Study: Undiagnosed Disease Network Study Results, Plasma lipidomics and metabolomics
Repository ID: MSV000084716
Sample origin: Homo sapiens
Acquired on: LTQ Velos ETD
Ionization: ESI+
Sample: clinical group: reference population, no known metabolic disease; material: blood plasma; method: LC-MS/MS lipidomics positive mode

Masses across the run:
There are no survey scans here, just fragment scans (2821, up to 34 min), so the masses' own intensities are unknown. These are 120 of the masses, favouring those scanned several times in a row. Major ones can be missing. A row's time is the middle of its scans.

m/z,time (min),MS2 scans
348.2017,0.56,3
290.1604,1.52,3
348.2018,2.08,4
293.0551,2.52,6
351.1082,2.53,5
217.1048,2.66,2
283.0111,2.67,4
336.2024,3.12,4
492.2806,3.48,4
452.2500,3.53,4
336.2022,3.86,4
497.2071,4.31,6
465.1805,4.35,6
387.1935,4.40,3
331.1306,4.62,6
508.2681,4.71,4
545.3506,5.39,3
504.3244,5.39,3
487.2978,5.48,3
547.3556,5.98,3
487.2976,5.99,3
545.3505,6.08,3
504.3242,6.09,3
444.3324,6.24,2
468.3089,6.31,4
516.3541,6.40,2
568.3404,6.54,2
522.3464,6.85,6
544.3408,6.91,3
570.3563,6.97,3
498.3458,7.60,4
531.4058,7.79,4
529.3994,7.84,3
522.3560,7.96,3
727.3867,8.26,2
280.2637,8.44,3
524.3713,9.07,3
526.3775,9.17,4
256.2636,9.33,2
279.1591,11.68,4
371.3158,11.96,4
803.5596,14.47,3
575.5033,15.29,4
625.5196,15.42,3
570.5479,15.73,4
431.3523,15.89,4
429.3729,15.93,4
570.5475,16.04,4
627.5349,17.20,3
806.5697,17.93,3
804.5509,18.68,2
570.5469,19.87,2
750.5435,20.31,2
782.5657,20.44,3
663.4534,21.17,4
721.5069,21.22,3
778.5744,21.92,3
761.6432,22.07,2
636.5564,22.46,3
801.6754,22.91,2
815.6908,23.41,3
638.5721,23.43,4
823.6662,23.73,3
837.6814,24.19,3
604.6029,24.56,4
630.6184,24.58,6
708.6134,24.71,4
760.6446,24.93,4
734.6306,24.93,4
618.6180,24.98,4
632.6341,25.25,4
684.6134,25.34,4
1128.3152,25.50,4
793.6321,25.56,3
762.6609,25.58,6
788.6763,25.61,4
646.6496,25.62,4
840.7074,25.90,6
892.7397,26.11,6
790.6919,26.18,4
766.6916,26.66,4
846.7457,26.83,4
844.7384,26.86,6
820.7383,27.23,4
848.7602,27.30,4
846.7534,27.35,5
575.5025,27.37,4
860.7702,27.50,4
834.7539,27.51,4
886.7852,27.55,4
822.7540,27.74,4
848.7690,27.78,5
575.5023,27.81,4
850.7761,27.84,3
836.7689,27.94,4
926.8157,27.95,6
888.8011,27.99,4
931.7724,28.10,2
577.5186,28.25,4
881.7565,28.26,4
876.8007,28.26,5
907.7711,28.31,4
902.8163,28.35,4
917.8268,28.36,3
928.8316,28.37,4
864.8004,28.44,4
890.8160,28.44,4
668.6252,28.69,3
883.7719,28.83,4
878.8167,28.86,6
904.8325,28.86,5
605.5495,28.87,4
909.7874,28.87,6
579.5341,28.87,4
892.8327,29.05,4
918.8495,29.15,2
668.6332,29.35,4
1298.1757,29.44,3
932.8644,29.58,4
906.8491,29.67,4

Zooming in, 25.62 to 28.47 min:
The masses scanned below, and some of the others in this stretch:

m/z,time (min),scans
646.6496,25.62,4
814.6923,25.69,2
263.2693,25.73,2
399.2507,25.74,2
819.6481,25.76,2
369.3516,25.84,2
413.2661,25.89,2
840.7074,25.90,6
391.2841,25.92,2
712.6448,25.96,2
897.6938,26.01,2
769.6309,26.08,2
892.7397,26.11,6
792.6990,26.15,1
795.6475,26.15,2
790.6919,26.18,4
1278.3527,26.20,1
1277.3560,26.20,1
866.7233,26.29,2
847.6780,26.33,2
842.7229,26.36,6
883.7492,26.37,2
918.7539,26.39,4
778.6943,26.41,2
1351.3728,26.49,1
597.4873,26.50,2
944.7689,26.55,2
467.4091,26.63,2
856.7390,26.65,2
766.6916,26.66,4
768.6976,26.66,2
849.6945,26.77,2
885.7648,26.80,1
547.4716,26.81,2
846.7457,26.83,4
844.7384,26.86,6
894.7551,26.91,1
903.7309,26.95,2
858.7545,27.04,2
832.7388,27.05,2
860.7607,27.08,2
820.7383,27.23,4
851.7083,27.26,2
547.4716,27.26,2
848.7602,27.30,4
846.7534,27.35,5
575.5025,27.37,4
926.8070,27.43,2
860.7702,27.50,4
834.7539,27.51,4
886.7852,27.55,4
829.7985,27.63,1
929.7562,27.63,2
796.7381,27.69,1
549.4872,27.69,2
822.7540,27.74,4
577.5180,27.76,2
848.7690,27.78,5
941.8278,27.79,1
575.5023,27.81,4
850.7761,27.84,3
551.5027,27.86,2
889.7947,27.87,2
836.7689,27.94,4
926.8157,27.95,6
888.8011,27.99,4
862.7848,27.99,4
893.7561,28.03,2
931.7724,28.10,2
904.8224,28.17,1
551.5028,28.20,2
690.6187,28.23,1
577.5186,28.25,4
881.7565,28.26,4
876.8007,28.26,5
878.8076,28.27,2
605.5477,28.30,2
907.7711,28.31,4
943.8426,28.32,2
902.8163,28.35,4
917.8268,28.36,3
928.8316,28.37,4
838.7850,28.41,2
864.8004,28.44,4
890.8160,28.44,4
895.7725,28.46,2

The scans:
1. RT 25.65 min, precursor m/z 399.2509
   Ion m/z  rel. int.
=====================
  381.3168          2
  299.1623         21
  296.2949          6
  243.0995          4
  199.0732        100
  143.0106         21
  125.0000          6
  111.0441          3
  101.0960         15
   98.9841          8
[M+H]+ of C18H39O7P. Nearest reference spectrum Tri(butoxyethyl)phosphate, CCCCOCCOP(=O)(OCCOCCCC)OCCOCCCC; the fit is partial, so an isomer is as likely. Belongs to Organic phosphoric acids and derivatives.
Assigned peaks:
98.9841: H4O4P+
101.0960: C6H13O+
125.0000: C2H6O4P+
143.0106: C2H8O5P+
199.0732: C6H16O5P+
243.0995: C8H20O6P+
299.1623: C12H28O6P+

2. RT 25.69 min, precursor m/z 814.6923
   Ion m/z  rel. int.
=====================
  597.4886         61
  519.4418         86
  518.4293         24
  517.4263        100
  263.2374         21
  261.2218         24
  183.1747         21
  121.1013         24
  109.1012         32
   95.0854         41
[M+NH4]+ of TG 48:5, C51H88O6 (rule-based lipid annotation).
Assigned peaks:
95.0854: C7H11+
109.1012: C8H13+
121.1013: C9H13+
183.1747: C12H23O+
261.2218: C18H29O+
263.2374: C18H31O+
517.4263: C33H57O4+
519.4418: C33H59O4+
597.4886: C39H65O4+

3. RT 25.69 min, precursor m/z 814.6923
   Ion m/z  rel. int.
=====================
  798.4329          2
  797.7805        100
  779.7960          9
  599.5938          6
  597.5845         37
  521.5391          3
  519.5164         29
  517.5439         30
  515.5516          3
The ion is C51H92NO6+. This scan alone may not settle the call. Much of the strong signal is not assigned to this ion.

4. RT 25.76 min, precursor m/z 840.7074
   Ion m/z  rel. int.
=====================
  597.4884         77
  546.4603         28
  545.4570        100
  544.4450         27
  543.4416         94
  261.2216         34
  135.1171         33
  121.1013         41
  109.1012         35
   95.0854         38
triacylglycerol; TG 50:6; C53H90O6; [M+NH4]+. Sum composition; the individual chains are not resolved.
Assigned peaks:
95.0854: C7H11+
109.1012: C8H13+
121.1013: C9H13+
135.1171: C10H15+
261.2216: C18H29O+
543.4416: C35H59O4+
545.4570: C35H61O4+
597.4884: C39H65O4+

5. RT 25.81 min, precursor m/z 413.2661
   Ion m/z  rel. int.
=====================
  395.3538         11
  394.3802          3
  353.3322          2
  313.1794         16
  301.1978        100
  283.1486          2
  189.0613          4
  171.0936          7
Tentative composition C24H38NaO4+. This scan alone may not settle the call.

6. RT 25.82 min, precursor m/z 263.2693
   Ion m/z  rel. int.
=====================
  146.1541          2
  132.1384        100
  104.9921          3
Tentative composition C14H35N2O2+.
Assigned peaks:
132.1384: C7H18NO+

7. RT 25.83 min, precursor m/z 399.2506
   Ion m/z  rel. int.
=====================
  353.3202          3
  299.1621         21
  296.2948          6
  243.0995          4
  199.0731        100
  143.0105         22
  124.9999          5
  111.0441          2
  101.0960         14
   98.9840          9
Tentative: Tri(butoxyethyl)phosphate (C18H39O7P, [M+H]+), CCCCOCCOP(=O)(OCCOCCCC)OCCOCCCC, or a close isomer. Compound class: Organic acids and derivatives > Organic phosphoric acids and derivatives.
Assigned peaks:
98.9840: H4O4P+
101.0960: C6H13O+
124.9999: C2H6O4P+
143.0105: C2H8O5P+
199.0731: C6H16O5P+
243.0995: C8H20O6P+
299.1621: C12H28O6P+

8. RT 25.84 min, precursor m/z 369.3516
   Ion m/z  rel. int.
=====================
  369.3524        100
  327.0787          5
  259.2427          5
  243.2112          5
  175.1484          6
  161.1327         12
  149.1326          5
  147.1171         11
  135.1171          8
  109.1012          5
The ion is C27H45+. Likely class: Steroids and steroid derivatives.
Assigned peaks:
109.1012: C8H13+
135.1171: C10H15+
147.1171: C11H15+
149.1326: C11H17+
161.1327: C12H17+
175.1484: C13H19+
243.2112: C18H27+
259.2427: C19H31+
369.3524: precursor

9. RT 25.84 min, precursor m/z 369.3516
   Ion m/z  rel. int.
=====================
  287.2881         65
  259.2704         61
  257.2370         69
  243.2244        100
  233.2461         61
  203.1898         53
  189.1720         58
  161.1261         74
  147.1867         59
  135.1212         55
Tentative composition C27H45+. This scan alone may not settle the call. Much of the strong signal is not assigned to this ion.

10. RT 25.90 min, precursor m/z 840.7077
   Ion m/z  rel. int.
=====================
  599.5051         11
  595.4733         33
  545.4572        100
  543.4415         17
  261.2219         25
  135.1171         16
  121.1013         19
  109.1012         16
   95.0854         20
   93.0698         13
Level 3: TG 50:6 | C53H90O6 | [M+NH4]+.
Assigned peaks:
93.0698: C7H9+
95.0854: C7H11+
109.1012: C8H13+
121.1013: C9H13+
135.1171: C10H15+
261.2219: C18H29O+
543.4415: C35H59O4+
545.4572: C35H61O4+
595.4733: C39H63O4+
599.5051: C39H67O4+

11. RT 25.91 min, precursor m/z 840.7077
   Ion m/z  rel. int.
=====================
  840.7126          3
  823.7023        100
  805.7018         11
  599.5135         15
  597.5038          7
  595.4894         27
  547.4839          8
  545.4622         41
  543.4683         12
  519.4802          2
The ion is C53H94NO6+. Likely class: Glycerolipids.
Assigned peaks:
823.7023: C53H93NO5+•
840.7126: precursor

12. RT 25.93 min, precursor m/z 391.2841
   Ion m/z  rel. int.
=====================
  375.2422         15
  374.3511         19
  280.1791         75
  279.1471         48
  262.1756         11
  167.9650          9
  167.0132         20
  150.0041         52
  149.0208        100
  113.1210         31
Tentative composition C24H39O4+. Much of the strong signal is not assigned to this ion.

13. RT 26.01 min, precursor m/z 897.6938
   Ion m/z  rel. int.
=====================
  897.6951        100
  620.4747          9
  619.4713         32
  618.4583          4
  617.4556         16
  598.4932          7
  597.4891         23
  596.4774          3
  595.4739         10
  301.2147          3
C57H94NaO6+; most likely C57H94O6 as [M+Na]+. No structure assigned. Likely class: Glycerolipids.
Assigned peaks:
301.2147: C18H30NaO2+
595.4739: C39H63O4+
597.4891: C39H65O4+
897.6951: precursor

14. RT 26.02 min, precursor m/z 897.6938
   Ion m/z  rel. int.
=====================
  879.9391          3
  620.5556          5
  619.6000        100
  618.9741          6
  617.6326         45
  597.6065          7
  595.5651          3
Tentative composition C57H94NaO6+.
Assigned peaks:
619.6000: C39H80NaO3+

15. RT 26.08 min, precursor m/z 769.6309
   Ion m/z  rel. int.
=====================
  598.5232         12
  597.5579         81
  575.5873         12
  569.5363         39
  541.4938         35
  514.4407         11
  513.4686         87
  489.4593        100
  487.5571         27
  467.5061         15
The ion is C47H86NaO6+. Likely class: Glycerolipids. This scan alone may not settle the call.
Assigned peaks:
513.4686: C35H61O2+
514.4407: C34H58O3+•
541.4938: C35H66NaO2+
597.5579: C39H74NaO2+

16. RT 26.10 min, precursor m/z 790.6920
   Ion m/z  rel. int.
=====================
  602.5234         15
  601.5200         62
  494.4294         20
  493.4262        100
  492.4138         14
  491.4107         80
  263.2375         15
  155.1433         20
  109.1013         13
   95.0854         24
[M+NH4]+ of TG 46:3, C49H88O6 (rule-based lipid annotation).
Assigned peaks:
95.0854: C7H11+
109.1013: C8H13+
155.1433: C10H19O+
263.2375: C18H31O+
491.4107: C31H55O4+
493.4262: C31H57O4+
601.5200: C39H69O4+

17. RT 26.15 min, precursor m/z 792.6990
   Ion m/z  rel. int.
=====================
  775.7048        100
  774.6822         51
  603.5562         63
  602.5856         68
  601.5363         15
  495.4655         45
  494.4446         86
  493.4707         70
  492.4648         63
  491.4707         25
Tentative composition C49H92NO6+. What was isolated is the M+2 isotope of that ion.

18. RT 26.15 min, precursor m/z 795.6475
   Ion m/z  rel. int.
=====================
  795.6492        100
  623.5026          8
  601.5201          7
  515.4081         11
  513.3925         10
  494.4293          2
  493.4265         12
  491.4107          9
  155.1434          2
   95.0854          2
Appears at about the same time as scan 16, and the two masses fit one molecule, C49H88O6, as [M+NH4]+ there and [M+Na]+ here. That would make the ion C49H88NaO6+.
Assigned peaks:
95.0854: C7H11+
155.1434: C10H19O+
491.4107: C31H55O4+
493.4265: C31H57O4+
601.5201: C39H69O4+
623.5026: C39H68NaO4+
795.6492: precursor

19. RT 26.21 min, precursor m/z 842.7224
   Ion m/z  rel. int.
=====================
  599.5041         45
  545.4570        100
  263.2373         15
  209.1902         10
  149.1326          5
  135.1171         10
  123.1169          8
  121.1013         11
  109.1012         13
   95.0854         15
Lipid: TG 50:5 (C53H92O6, [M+NH4]+). Sum composition; the individual chains are not resolved.
Assigned peaks:
95.0854: C7H11+
109.1012: C8H13+
121.1013: C9H13+
123.1169: C9H15+
135.1171: C10H15+
149.1326: C11H17+
209.1902: C14H25O+
263.2373: C18H31O+
545.4570: C35H61O4+
599.5041: C39H67O4+

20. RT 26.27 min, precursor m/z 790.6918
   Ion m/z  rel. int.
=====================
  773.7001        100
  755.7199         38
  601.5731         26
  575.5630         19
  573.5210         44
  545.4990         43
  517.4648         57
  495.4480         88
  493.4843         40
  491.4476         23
Tentative composition C49H92NO6+.

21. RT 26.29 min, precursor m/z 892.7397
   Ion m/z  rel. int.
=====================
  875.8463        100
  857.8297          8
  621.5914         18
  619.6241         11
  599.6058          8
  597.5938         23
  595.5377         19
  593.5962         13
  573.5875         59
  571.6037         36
Tentative composition C57H98NO6+.

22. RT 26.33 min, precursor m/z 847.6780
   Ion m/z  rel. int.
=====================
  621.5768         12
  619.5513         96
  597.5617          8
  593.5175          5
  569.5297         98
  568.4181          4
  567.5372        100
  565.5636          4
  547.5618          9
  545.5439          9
Appears at about the same time as scan 19, and together they fit one molecule, C53H92O6, as [M+NH4]+ there and [M+Na]+ here. That would make the ion C53H92NaO6+.
Assigned peaks:
567.5372: C36H71O4+
597.5617: C41H73O2+

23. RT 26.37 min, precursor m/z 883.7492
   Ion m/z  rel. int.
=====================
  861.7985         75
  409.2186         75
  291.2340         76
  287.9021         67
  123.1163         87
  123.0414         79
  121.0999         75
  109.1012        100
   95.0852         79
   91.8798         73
Tentative composition C55H99N2O6+. This ion alone may not settle the call.

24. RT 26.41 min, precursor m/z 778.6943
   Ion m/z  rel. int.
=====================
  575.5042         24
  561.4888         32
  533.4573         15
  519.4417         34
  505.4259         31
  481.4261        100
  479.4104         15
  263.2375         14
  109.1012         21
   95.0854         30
Level 3: TG 45:2 | C48H88O6 | [M+NH4]+.
Assigned peaks:
95.0854: C7H11+
109.1012: C8H13+
263.2375: C18H31O+
479.4104: C30H55O4+
481.4261: C30H57O4+
505.4259: C32H57O4+
519.4417: C33H59O4+
533.4573: C34H61O4+
561.4888: C36H65O4+
575.5042: C37H67O4+

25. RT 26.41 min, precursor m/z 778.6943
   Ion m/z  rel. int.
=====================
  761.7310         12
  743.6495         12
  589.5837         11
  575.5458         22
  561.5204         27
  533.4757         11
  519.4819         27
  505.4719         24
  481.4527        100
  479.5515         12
The ion is C48H92NO6+. This scan alone may not settle the call.

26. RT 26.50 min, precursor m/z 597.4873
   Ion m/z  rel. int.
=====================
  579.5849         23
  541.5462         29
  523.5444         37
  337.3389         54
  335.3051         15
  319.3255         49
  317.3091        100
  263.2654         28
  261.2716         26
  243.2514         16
The ion is C39H65O4+. This scan alone may not settle the call. Much of the strong signal is not assigned to this ion.

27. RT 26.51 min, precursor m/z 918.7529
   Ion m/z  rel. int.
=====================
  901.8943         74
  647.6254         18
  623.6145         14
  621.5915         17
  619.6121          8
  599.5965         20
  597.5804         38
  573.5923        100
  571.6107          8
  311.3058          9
Tentative composition C59H100NO6+.

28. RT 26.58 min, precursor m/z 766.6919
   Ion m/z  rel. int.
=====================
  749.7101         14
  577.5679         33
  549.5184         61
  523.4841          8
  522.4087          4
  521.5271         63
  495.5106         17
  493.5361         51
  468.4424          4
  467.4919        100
The ion is C47H92NO6+. This scan alone may not settle the call.

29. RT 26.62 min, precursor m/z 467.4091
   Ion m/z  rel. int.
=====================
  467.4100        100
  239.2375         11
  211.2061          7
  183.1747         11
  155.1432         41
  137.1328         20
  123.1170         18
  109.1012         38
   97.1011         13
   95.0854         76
Tentative composition C29H55O4+. Likely class: Glycerolipids.
Assigned peaks:
95.0854: C7H11+
97.1011: C7H13+
109.1012: C8H13+
123.1170: C9H15+
137.1328: C10H17+
155.1432: C10H19O+
183.1747: C12H23O+
211.2061: C14H27O+
239.2375: C16H31O+
467.4100: precursor

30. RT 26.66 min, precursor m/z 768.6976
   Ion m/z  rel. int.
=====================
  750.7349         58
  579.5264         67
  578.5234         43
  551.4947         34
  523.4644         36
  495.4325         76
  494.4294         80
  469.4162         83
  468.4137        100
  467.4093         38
Tentative composition C47H92NO6+. What was isolated is the M+2 isotope of that ion.

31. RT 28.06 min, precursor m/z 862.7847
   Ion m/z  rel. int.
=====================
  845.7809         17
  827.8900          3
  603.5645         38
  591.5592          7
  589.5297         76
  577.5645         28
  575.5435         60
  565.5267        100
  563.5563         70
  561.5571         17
Tentative composition C54H104NO6+.

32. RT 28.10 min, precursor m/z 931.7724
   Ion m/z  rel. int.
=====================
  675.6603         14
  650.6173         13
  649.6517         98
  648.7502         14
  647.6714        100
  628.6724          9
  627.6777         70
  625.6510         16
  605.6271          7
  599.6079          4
C59H104NaO6+; most likely C59H104O6 as [M+Na]+. No structure assigned. Likely class: Glycerolipids. This scan alone may not settle the call.
Assigned peaks:
599.6079: C40H80NaO+
625.6510: C41H85O3+
647.6714: C44H87O2+
649.6517: C43H85O3+
675.6603: C43H88NaO3+

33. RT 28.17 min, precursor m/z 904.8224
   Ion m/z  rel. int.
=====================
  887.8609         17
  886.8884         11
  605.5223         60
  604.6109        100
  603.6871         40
Tentative composition C57H108NO6+. What was isolated is the M+2 isotope of that ion.

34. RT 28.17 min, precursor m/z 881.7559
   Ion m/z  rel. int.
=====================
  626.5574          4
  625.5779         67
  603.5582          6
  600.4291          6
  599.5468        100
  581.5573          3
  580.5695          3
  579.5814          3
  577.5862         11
The ion is C55H102NaO6+. This scan alone may not settle the call.

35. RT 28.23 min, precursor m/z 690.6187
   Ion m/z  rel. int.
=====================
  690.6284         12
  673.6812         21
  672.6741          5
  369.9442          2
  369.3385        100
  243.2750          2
Tentative composition C47H80NO2+. This scan alone may not settle the call.
Assigned peaks:
369.3385: C26H43N+•

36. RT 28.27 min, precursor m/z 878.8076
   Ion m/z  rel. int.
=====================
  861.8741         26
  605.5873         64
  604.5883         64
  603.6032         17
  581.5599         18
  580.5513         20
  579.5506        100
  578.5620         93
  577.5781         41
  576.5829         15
Tentative composition C55H106NO6+. What was isolated is the M+2 isotope of that ion.

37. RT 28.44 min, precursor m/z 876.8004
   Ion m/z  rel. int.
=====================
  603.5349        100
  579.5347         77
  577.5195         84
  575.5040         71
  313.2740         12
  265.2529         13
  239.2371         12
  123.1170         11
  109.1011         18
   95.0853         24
Level 3: TG 52:2 | C55H102O6 | [M+NH4]+.
Assigned peaks:
95.0853: C7H11+
109.1011: C8H13+
123.1170: C9H15+
239.2371: C16H31O+
265.2529: C18H33O+
313.2740: C19H37O3+
575.5040: C37H67O4+
577.5195: C37H69O4+
579.5347: C37H71O4+
603.5349: C39H71O4+

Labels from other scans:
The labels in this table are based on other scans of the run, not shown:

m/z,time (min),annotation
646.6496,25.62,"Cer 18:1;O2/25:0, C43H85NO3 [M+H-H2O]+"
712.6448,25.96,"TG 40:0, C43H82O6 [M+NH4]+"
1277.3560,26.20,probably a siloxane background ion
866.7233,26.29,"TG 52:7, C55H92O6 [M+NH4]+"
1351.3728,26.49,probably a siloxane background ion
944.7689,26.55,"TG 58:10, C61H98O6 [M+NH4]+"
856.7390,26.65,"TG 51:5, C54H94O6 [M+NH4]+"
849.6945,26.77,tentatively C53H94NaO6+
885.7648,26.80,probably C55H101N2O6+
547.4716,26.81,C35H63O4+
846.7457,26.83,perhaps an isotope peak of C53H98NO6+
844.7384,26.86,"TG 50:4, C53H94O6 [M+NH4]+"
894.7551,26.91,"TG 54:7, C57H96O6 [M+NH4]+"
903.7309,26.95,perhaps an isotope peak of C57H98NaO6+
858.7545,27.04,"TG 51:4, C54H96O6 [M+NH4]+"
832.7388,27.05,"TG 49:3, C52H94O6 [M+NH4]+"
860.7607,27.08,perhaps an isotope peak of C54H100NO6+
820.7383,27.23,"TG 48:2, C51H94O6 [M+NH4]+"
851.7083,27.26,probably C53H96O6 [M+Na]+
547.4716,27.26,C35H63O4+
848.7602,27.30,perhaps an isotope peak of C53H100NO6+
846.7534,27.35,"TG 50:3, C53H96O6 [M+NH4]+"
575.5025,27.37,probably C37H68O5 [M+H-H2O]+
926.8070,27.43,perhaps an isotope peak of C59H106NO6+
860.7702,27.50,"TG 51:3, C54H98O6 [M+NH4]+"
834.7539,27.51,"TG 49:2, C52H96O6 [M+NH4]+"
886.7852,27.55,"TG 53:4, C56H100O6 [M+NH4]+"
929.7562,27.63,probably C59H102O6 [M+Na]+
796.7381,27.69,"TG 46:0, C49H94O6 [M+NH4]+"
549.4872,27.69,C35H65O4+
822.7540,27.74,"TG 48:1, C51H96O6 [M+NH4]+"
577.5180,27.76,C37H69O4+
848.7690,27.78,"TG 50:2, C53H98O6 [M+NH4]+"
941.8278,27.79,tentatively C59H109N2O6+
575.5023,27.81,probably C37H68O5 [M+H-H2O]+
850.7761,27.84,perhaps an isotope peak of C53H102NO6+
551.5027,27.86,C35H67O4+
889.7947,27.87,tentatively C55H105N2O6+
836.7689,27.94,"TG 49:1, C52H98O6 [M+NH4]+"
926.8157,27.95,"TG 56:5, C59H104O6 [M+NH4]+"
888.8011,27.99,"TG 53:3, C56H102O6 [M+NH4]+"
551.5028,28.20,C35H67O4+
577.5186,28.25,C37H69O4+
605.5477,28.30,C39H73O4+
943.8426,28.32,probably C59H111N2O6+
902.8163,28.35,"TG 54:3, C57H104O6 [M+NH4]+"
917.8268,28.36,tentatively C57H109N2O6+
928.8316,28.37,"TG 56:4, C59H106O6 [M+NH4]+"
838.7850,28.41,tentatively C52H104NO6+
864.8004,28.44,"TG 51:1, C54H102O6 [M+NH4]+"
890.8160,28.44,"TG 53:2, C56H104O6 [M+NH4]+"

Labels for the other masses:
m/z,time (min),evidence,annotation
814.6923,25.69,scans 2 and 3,"TG 48:5, C51H88O6 [M+NH4]+"
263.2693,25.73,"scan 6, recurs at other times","tentatively C14H35N2O2+ (perhaps background, or a peak's tail)"
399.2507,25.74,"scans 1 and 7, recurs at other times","tentatively Tri(butoxyethyl)phosphate or an isomer, C18H39O7P [M+H]+, usually a lab contaminant (perhaps background, or a peak's tail)"
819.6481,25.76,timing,probably [M+Na]+ of the molecule that gives 814.6923 (TG 48:5)
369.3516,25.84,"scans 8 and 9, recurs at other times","C27H45+ (perhaps background, or a peak's tail)"
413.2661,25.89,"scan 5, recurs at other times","tentatively C24H38NaO4+ (perhaps background, or a peak's tail)"
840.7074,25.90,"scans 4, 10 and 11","TG 50:6, C53H90O6 [M+NH4]+"
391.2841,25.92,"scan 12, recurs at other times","tentatively C24H39O4+ (the spectrum may be mixed) (perhaps background, or a peak's tail)"
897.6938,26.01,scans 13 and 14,probably C57H94O6 [M+Na]+
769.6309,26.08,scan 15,probably C47H86NaO6+
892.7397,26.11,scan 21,tentatively C57H98NO6+
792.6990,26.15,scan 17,perhaps an isotope peak of C49H92NO6+
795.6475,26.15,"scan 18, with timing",probably [M+Na]+ of the molecule that gives 790.6919 (TG 46:3)
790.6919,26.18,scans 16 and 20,"TG 46:3, C49H88O6 [M+NH4]+"
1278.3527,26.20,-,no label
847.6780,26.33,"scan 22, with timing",probably [M+Na]+ of the molecule that gives 842.7229 (TG 50:5)
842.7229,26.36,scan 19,"TG 50:5, C53H92O6 [M+NH4]+"
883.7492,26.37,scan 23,tentatively C55H99N2O6+
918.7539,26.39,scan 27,tentatively C59H100NO6+
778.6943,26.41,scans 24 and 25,"TG 45:2, C48H88O6 [M+NH4]+"
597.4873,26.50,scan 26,probably C39H65O4+ (the spectrum may be mixed)
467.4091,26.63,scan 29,tentatively C29H55O4+
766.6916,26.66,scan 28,probably C47H92NO6+
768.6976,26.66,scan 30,perhaps an isotope peak of C47H92NO6+
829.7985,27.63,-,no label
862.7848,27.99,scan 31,tentatively C54H104NO6+
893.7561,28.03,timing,probably [M+Na]+ of the molecule that gives 888.8011 (TG 53:3)
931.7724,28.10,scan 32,probably C59H104O6 [M+Na]+
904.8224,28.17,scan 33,perhaps an isotope peak of C57H108NO6+
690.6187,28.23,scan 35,tentatively C47H80NO2+
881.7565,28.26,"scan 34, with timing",probably [M+Na]+ of the molecule that gives 876.8007 (TG 52:2)
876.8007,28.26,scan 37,"TG 52:2, C55H102O6 [M+NH4]+"
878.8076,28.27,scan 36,perhaps an isotope peak of C55H106NO6+
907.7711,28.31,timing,probably [M+Na]+ of the molecule that gives 902.8163 (TG 54:3)
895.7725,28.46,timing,probably [M+Na]+ of the molecule that gives 890.8160 (TG 53:2)

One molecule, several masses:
- At 25.69 min, 2 masses probably come from one molecule, TG 48:5 (C51H88O6): 814.6923 [M+NH4]+ and 819.6481 [M+Na]+.
- At 26.18 min, 2 masses probably come from one molecule, TG 46:3 (C49H88O6): 790.6919 [M+NH4]+ and 795.6475 [M+Na]+.
- At 26.36 min, 2 masses probably come from one molecule, TG 50:5 (C53H92O6): 842.7229 [M+NH4]+ and 847.6780 [M+Na]+.
- At 27.99 min, 2 masses probably come from one molecule, TG 53:3 (C56H102O6): 888.8011 [M+NH4]+ and 893.7561 [M+Na]+.
- At 28.26 min, 2 masses probably come from one molecule, TG 52:2 (C55H102O6): 876.8007 [M+NH4]+ and 881.7565 [M+Na]+.
- At 28.35 min, 2 masses probably come from one molecule, TG 54:3 (C57H104O6): 902.8163 [M+NH4]+ and 907.7711 [M+Na]+.
- At 28.44 min, 2 masses probably come from one molecule, TG 53:2 (C56H104O6): 890.8160 [M+NH4]+ and 895.7725 [M+Na]+.